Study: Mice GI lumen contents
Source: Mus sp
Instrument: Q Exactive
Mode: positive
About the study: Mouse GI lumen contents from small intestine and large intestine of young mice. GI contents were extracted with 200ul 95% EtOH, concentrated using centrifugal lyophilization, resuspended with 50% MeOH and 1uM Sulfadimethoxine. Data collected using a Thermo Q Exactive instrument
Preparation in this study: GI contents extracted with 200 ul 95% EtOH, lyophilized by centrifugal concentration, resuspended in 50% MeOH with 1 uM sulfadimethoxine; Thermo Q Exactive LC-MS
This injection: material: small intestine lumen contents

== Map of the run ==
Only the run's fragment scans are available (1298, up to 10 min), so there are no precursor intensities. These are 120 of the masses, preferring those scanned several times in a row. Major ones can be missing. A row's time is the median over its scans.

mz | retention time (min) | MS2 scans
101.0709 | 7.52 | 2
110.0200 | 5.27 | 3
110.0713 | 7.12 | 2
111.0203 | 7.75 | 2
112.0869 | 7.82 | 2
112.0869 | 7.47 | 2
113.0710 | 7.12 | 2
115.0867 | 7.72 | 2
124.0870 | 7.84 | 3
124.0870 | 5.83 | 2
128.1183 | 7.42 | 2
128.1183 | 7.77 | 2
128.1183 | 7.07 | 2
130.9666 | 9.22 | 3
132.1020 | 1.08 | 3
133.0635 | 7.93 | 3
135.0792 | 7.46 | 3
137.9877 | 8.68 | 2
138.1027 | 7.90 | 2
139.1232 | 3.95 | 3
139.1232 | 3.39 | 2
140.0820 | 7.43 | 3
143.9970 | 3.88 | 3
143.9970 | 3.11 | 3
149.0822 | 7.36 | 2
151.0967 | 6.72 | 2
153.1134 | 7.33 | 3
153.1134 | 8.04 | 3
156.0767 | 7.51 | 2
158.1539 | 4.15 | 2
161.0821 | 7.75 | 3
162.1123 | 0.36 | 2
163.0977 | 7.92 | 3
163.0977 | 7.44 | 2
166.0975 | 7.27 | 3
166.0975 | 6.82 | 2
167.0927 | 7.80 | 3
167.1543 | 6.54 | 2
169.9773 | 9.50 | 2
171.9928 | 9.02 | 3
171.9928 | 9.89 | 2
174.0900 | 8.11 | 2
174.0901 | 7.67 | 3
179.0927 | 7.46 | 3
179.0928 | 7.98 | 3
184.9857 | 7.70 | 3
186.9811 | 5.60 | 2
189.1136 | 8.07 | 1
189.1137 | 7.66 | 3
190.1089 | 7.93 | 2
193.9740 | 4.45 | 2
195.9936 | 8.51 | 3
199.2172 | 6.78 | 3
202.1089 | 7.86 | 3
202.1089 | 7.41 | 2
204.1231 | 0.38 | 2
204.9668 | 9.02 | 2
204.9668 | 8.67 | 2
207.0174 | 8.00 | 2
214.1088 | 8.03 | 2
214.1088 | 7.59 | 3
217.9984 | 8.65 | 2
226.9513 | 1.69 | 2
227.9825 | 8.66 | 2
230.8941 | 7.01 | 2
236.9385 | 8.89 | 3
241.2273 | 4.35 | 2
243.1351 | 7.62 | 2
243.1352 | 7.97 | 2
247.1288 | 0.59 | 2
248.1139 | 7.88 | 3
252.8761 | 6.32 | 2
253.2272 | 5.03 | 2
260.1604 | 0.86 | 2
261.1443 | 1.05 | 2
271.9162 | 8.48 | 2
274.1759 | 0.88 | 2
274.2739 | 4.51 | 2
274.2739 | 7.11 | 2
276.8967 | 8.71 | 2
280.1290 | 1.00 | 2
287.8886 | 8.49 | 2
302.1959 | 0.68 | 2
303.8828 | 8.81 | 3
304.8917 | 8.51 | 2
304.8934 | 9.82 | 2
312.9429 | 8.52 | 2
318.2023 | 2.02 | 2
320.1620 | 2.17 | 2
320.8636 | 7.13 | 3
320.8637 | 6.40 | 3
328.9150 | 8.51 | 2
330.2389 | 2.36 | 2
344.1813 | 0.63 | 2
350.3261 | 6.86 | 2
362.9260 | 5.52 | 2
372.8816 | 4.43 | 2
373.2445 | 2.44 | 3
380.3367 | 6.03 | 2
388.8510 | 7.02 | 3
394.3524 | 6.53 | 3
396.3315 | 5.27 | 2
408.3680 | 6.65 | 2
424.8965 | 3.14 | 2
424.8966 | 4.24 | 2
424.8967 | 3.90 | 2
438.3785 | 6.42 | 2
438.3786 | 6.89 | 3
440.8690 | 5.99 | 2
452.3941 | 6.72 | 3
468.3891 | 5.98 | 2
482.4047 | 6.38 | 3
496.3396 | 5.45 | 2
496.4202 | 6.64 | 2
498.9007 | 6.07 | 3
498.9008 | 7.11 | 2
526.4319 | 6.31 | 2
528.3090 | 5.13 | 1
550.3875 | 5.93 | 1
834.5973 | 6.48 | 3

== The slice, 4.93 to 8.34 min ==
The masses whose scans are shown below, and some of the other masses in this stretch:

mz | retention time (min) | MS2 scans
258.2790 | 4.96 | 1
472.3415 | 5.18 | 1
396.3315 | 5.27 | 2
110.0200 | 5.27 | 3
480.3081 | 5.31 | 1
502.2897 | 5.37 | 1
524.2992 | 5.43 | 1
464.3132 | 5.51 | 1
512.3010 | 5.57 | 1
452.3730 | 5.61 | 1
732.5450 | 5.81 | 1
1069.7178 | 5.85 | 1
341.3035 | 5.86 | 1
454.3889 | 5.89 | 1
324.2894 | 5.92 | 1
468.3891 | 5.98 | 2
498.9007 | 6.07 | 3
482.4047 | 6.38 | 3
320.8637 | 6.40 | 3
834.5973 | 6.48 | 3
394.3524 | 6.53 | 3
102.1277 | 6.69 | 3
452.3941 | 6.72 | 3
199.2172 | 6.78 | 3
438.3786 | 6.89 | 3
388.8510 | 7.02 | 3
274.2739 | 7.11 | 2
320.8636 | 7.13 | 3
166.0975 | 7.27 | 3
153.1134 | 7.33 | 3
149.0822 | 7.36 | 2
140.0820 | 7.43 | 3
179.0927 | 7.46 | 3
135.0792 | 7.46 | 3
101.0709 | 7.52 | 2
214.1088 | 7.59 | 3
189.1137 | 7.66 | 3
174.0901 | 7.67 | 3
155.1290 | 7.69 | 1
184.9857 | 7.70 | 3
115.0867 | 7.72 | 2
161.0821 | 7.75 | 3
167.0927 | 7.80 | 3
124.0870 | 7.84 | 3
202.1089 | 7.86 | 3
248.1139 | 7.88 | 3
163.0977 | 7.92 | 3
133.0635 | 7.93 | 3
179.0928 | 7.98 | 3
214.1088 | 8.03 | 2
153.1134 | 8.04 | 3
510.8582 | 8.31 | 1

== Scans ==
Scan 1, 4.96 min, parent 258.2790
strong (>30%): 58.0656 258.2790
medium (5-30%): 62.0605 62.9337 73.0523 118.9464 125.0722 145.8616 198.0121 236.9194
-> The ion is C16H36NO+.
Peak formulas, by exact mass:
  58.0656: C3H8N+
  62.0605: C2H8NO+
  258.2790: C16H36NO+ precursor

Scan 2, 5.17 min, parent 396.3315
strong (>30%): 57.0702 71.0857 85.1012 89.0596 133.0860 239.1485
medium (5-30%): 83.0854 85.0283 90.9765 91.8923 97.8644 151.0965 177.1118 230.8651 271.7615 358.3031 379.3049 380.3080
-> Ion C20H46NO6+, likely [M+NH4]+ of C20H42O6; structure open. Class: Organooxygen compounds.
Ranked candidates for C20H42O6 [M+NH4]+:
  2-[2-[2-[2-(2-decoxyethoxy)ethoxy]ethoxy]ethoxy]ethanol, CCCCCCCCCCOCCOCCOCCOCCOCCO (52%)
  CCCCC(C)CCCCOCCOCCOCCOCCOCCO (6%)
  CCCCCCC(C)CCOCCOCCOCCOCCOCCO (5%)
  CC(C)CCCCCCCOCCOCCOCCOCCOCCO (4%)
  CCCCCC(C)CCCOCCOCCOCCOCCOCCO (4%)
  other (29%)
Peak formulas, by exact mass:
  57.0702: C4H9+
  71.0857: C5H11+
  83.0854: C6H11+
  85.0283: C4H5O2+
  85.1012: C6H13+
  89.0596: C4H9O2+
  133.0860: C6H13O3+
  151.0965: C6H15O4+
  177.1118: C8H17O4+
  239.1485: C10H23O6+
  379.3049: C20H43O6+ (NH3 lost)

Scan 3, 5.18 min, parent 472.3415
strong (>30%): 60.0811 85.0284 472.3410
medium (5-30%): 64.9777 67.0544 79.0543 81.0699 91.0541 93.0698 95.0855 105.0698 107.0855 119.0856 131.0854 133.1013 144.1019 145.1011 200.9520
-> The ion is C29H46NO4+. Class: Fatty Acyls.
Peak formulas, by exact mass:
  60.0811: C3H10N+
  67.0544: C5H7+
  79.0543: C6H7+
  81.0699: C6H9+
  85.0284: C4H5O2+
  91.0541: C7H7+
  93.0698: C7H9+
  95.0855: C7H11+
  105.0698: C8H9+
  107.0855: C8H11+
  119.0856: C9H11+
  131.0854: C10H11+
  133.1013: C10H13+
  144.1019: C7H14NO2+
  145.1011: C11H13+
  472.3410: C29H46NO4+ precursor

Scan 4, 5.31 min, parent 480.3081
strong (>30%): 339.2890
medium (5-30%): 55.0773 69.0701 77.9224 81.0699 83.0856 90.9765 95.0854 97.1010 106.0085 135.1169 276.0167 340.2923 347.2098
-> Level 3: LPE 18:1 | C23H46NO7P | [M+H]+.
Peak formulas, by exact mass:
  69.0701: C5H9+
  81.0699: C6H9+
  83.0856: C6H11+
  95.0854: C7H11+
  97.1010: C7H13+
  135.1169: C10H15+
  339.2890: C21H39O3+

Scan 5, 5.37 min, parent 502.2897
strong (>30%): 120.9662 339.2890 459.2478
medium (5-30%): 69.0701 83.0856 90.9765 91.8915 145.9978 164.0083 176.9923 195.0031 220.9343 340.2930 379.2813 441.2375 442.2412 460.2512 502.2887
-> Comes out with scan 4, and together they fit one molecule, C23H46NO7P, as [M+H]+ there and [M+Na]+ here. The ion is then C23H46NNaO7P+.
Peak formulas, by exact mass:
  69.0701: C5H9+
  83.0856: C6H11+
  145.9978: C2H6NNaO3P+
  164.0083: C2H8NNaO4P+
  176.9923: C3H7NaO5P+
  195.0031: C3H9NaO6P+
  339.2890: C21H39O3+
  379.2813: C21H40NaO4+
  441.2375: C21H39NaO6P+ (C2H7NO lost)
  459.2478: C21H41NaO7P+ (C2H5N lost)
  502.2887: C23H46NNaO7P+ precursor

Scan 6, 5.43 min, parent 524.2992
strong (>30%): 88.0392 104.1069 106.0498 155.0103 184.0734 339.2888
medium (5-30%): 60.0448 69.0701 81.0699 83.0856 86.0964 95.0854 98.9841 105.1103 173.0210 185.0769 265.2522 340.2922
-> [M+H]+ of LPS 18:1, C24H46NO9P.
Peak formulas, by exact mass:
  60.0448: C2H6NO+
  69.0701: C5H9+
  81.0699: C6H9+
  83.0856: C6H11+
  86.0964: C5H12N+
  88.0392: C3H6NO2+
  95.0854: C7H11+
  98.9841: H4O4P+
  104.1069: C5H14NO+
  106.0498: C3H8NO3+
  155.0103: C3H8O5P+
  173.0210: C3H10O6P+
  184.0734: C5H15NO4P+
  265.2522: C18H33O+
  339.2888: C21H39O3+

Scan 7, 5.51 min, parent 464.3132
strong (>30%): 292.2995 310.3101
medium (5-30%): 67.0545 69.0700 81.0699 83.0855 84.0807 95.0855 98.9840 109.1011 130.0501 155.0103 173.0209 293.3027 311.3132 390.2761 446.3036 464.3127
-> Ion C23H47NO6P+, likely [M+H]+ of C23H46NO6P; structure open. Class: Glycerophospholipids.
Ranked candidates for C23H46NO6P [M+H]+:
  CCCCCC=CCC=CCCCCCCCCNCCOP(=O)(O)OCC(O)CO (in silico) (13%)
  other (87%)
Peak formulas, by exact mass:
  67.0545: C5H7+
  69.0700: C5H9+
  81.0699: C6H9+
  83.0855: C6H11+
  84.0807: C5H10N+
  95.0855: C7H11+
  98.9840: H4O4P+
  109.1011: C8H13+
  130.0501: C5H8NO3+
  155.0103: C3H8O5P+
  173.0209: C3H10O6P+
  292.2995: C20H38N+
  310.3101: C20H40NO+
  390.2761: C20H41NO4P+ (C3H6O2 lost)
  446.3036: C23H45NO5P+ (H2O lost)
  464.3127: C23H47NO6P+ precursor

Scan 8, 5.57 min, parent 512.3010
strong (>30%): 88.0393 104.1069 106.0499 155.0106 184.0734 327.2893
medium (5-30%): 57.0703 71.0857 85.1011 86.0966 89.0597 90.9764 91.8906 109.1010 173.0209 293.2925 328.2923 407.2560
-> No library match. Formula: undetermined. Small ions: 109.1010 C8H13+, 106.0499 C3H8NO3+, 104.1069 C5H14NO+, 89.0597 C4H9O2+, 88.0393 C3H6NO2+, 86.0966 C5H12N+, 85.1011 C6H13+, 71.0857 C5H11+, 57.0703 C4H9+. Possible markers: 104.1069 (choline).

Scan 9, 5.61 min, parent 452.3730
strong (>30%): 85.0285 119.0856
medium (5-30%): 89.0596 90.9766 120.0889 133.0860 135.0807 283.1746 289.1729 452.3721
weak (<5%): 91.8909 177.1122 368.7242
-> The ion is C27H50NO4+.
Peak formulas, by exact mass:
  85.0285: C4H5O2+
  119.0856: C9H11+
  135.0807: C9H11O+
  452.3721: C27H50NO4+ precursor

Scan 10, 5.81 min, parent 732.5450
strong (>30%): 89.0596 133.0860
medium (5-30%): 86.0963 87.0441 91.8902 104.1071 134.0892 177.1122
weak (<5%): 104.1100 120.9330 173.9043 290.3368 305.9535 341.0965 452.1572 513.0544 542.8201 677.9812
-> The ion is C36H78NO13+.
Peak formulas, by exact mass:
  87.0441: C4H7O2+
  89.0596: C4H9O2+
  133.0860: C6H13O3+
  177.1122: C8H17O4+

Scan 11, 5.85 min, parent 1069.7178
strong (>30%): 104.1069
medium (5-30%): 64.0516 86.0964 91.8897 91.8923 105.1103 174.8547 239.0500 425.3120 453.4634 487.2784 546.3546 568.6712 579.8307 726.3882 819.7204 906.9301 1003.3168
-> Likely the lipid PC O-18:0 (C26H54NO7P, [2M+Na]+). Another ion of the same compound would help confirm this.
Peak formulas, by exact mass:
  86.0964: C5H12N+
  104.1069: C5H14NO+
  425.3120: C21H45O8+

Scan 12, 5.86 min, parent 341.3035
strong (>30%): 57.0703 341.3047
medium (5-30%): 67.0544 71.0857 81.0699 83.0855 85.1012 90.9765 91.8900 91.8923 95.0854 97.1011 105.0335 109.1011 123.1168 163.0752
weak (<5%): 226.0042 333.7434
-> The ion is C21H41O3+.
Peak formulas, by exact mass:
  57.0703: C4H9+
  67.0544: C5H7+
  71.0857: C5H11+
  81.0699: C6H9+
  83.0855: C6H11+
  85.1012: C6H13+
  95.0854: C7H11+
  97.1011: C7H13+
  109.1011: C8H13+
  123.1168: C9H15+
  341.3047: C21H41O3+ precursor

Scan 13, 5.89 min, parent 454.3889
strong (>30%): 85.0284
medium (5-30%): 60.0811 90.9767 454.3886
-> The ion is C27H52NO4+.
Peak formulas, by exact mass:
  60.0811: C3H10N+
  85.0284: C4H5O2+
  454.3886: C27H52NO4+ precursor

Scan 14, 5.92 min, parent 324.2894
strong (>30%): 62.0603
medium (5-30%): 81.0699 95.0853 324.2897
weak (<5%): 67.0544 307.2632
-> [M+H]+ of NAE 18:2, C20H37NO2.
Peak formulas, by exact mass:
  62.0603: C2H8NO+
  67.0544: C5H7+
  81.0699: C6H9+
  95.0853: C7H11+
  307.2632: C20H35O2+ (NH3 lost)
  324.2897: C20H38NO2+ precursor

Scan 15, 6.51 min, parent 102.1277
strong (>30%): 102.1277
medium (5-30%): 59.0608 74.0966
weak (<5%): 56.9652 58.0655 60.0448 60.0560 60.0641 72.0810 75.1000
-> The ion is C6H16N+. Class: Organonitrogen compounds. Possibly formed in the source.
Peak formulas, by exact mass:
  58.0655: C3H8N+ (C3H8 lost)
  72.0810: C4H10N+ (C2H6 lost)
  74.0966: C4H12N+ (C2H4 lost)
  102.1277: C6H16N+ precursor

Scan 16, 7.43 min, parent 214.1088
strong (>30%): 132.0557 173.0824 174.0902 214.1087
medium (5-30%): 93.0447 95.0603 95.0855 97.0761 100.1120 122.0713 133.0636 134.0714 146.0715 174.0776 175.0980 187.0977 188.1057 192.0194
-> The ion is C11H12N5+. A better scan would help confirm this.
Peak formulas, by exact mass:
  93.0447: C5H5N2+
  95.0603: C5H7N2+
  97.0761: C5H9N2+
  122.0713: C6H8N3+ (C5H4N2 lost)
  132.0557: C7H6N3+ (C4H6N2 lost)
  133.0636: C7H7N3+•
  134.0714: C7H8N3+ (C4H4N2 lost)
  146.0715: C8H8N3+ (C3H4N2 lost)
  173.0824: C9H9N4+ (C2H3N lost)
  174.0776: C8H8N5+ (C3H4 lost)
  174.0902: C9H10N4+•
  175.0980: C9H11N4+ (C2HN lost)
  187.0977: C10H11N4+ (HCN lost)
  188.1057: C10H12N4+•
  214.1087: C11H12N5+ precursor

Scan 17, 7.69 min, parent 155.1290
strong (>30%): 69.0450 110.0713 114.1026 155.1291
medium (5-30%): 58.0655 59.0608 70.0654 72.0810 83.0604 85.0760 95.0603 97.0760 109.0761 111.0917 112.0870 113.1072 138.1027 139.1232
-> The ion is C7H15N4+.
Peak formulas, by exact mass:
  58.0655: C3H8N+ (C4H7N3 lost)
  59.0608: C2H7N2+ (C5H8N2 lost)
  69.0450: C3H5N2+ (C4H10N2 lost)
  70.0654: C4H8N+ (C3H7N3 lost)
  72.0810: C4H10N+ (C3H5N3 lost)
  83.0604: C4H7N2+ (C3H8N2 lost)
  85.0760: C4H9N2+ (C3H6N2 lost)
  95.0603: C5H7N2+ (C2H8N2 lost)
  97.0760: C5H9N2+ (C2H6N2 lost)
  109.0761: C6H9N2+ (CH6N2 lost)
  110.0713: C5H8N3+ (C2H7N lost)
  111.0917: C6H11N2+ (CH4N2 lost)
  112.0870: C5H10N3+ (C2H5N lost)
  113.1072: C6H13N2+ (CH2N2 lost)
  114.1026: C5H12N3+ (C2H3N lost)
  138.1027: C7H12N3+ (NH3 lost)
  155.1291: C7H15N4+ precursor

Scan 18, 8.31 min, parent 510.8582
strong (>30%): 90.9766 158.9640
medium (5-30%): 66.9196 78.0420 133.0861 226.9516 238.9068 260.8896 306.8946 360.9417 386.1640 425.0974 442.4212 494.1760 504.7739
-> Reads as inorganic or metal-containing ion.

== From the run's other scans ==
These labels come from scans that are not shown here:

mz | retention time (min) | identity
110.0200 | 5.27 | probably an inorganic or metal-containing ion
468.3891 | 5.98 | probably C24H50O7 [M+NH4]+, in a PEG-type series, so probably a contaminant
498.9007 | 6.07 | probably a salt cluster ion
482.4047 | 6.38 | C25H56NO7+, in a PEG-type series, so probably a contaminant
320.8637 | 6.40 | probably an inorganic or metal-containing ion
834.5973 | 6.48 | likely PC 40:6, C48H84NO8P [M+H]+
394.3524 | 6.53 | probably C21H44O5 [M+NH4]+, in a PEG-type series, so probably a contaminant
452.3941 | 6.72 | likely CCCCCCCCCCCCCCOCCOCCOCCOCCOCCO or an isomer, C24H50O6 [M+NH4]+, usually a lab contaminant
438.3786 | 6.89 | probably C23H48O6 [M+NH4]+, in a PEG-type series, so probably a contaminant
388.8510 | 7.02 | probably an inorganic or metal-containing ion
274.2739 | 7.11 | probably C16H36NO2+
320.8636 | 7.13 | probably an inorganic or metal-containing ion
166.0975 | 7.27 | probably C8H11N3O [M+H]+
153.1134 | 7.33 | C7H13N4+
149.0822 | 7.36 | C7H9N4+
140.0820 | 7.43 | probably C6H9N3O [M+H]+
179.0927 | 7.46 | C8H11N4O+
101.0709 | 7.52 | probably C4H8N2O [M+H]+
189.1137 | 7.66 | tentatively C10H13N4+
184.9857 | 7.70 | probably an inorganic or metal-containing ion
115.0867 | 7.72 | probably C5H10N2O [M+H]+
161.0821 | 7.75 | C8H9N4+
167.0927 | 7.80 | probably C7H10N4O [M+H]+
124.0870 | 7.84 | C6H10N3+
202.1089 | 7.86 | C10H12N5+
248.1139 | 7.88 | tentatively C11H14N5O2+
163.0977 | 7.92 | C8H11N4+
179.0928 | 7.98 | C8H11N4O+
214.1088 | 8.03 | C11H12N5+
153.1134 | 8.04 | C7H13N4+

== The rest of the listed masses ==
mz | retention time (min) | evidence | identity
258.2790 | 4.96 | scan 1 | C16H36NO+
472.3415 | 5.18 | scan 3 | C29H46NO4+
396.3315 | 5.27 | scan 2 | probably C20H42O6 [M+NH4]+
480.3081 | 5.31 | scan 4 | LPE 18:1, C23H46NO7P [M+H]+
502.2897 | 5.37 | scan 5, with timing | probably [M+Na]+ of the molecule that gives 480.3081 (LPE 18:1)
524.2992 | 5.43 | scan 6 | LPS 18:1, C24H46NO9P [M+H]+
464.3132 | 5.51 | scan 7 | probably C23H46NO6P [M+H]+
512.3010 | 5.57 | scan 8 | unknown
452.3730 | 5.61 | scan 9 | C27H50NO4+
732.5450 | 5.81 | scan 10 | C36H78NO13+, in a PEG-type series, so probably a contaminant
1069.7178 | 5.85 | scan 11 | likely PC O-18:0, C26H54NO7P [2M+Na]+
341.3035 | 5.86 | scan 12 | C21H41O3+
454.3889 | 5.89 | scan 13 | C27H52NO4+
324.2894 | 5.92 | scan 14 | NAE 18:2, C20H37NO2 [M+H]+
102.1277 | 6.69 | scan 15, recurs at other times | C6H16N+ (perhaps background, or a peak's tail)
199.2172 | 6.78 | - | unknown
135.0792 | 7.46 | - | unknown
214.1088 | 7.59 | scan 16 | probably C11H12N5+
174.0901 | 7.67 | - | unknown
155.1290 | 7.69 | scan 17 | C7H15N4+
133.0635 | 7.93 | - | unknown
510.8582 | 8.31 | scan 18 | probably an inorganic or metal-containing ion

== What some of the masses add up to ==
- At 5.31 min, 2 masses probably come from one molecule, LPE 18:1 (C23H46NO7P): 480.3081 [M+H]+ and 502.2897 [M+Na]+.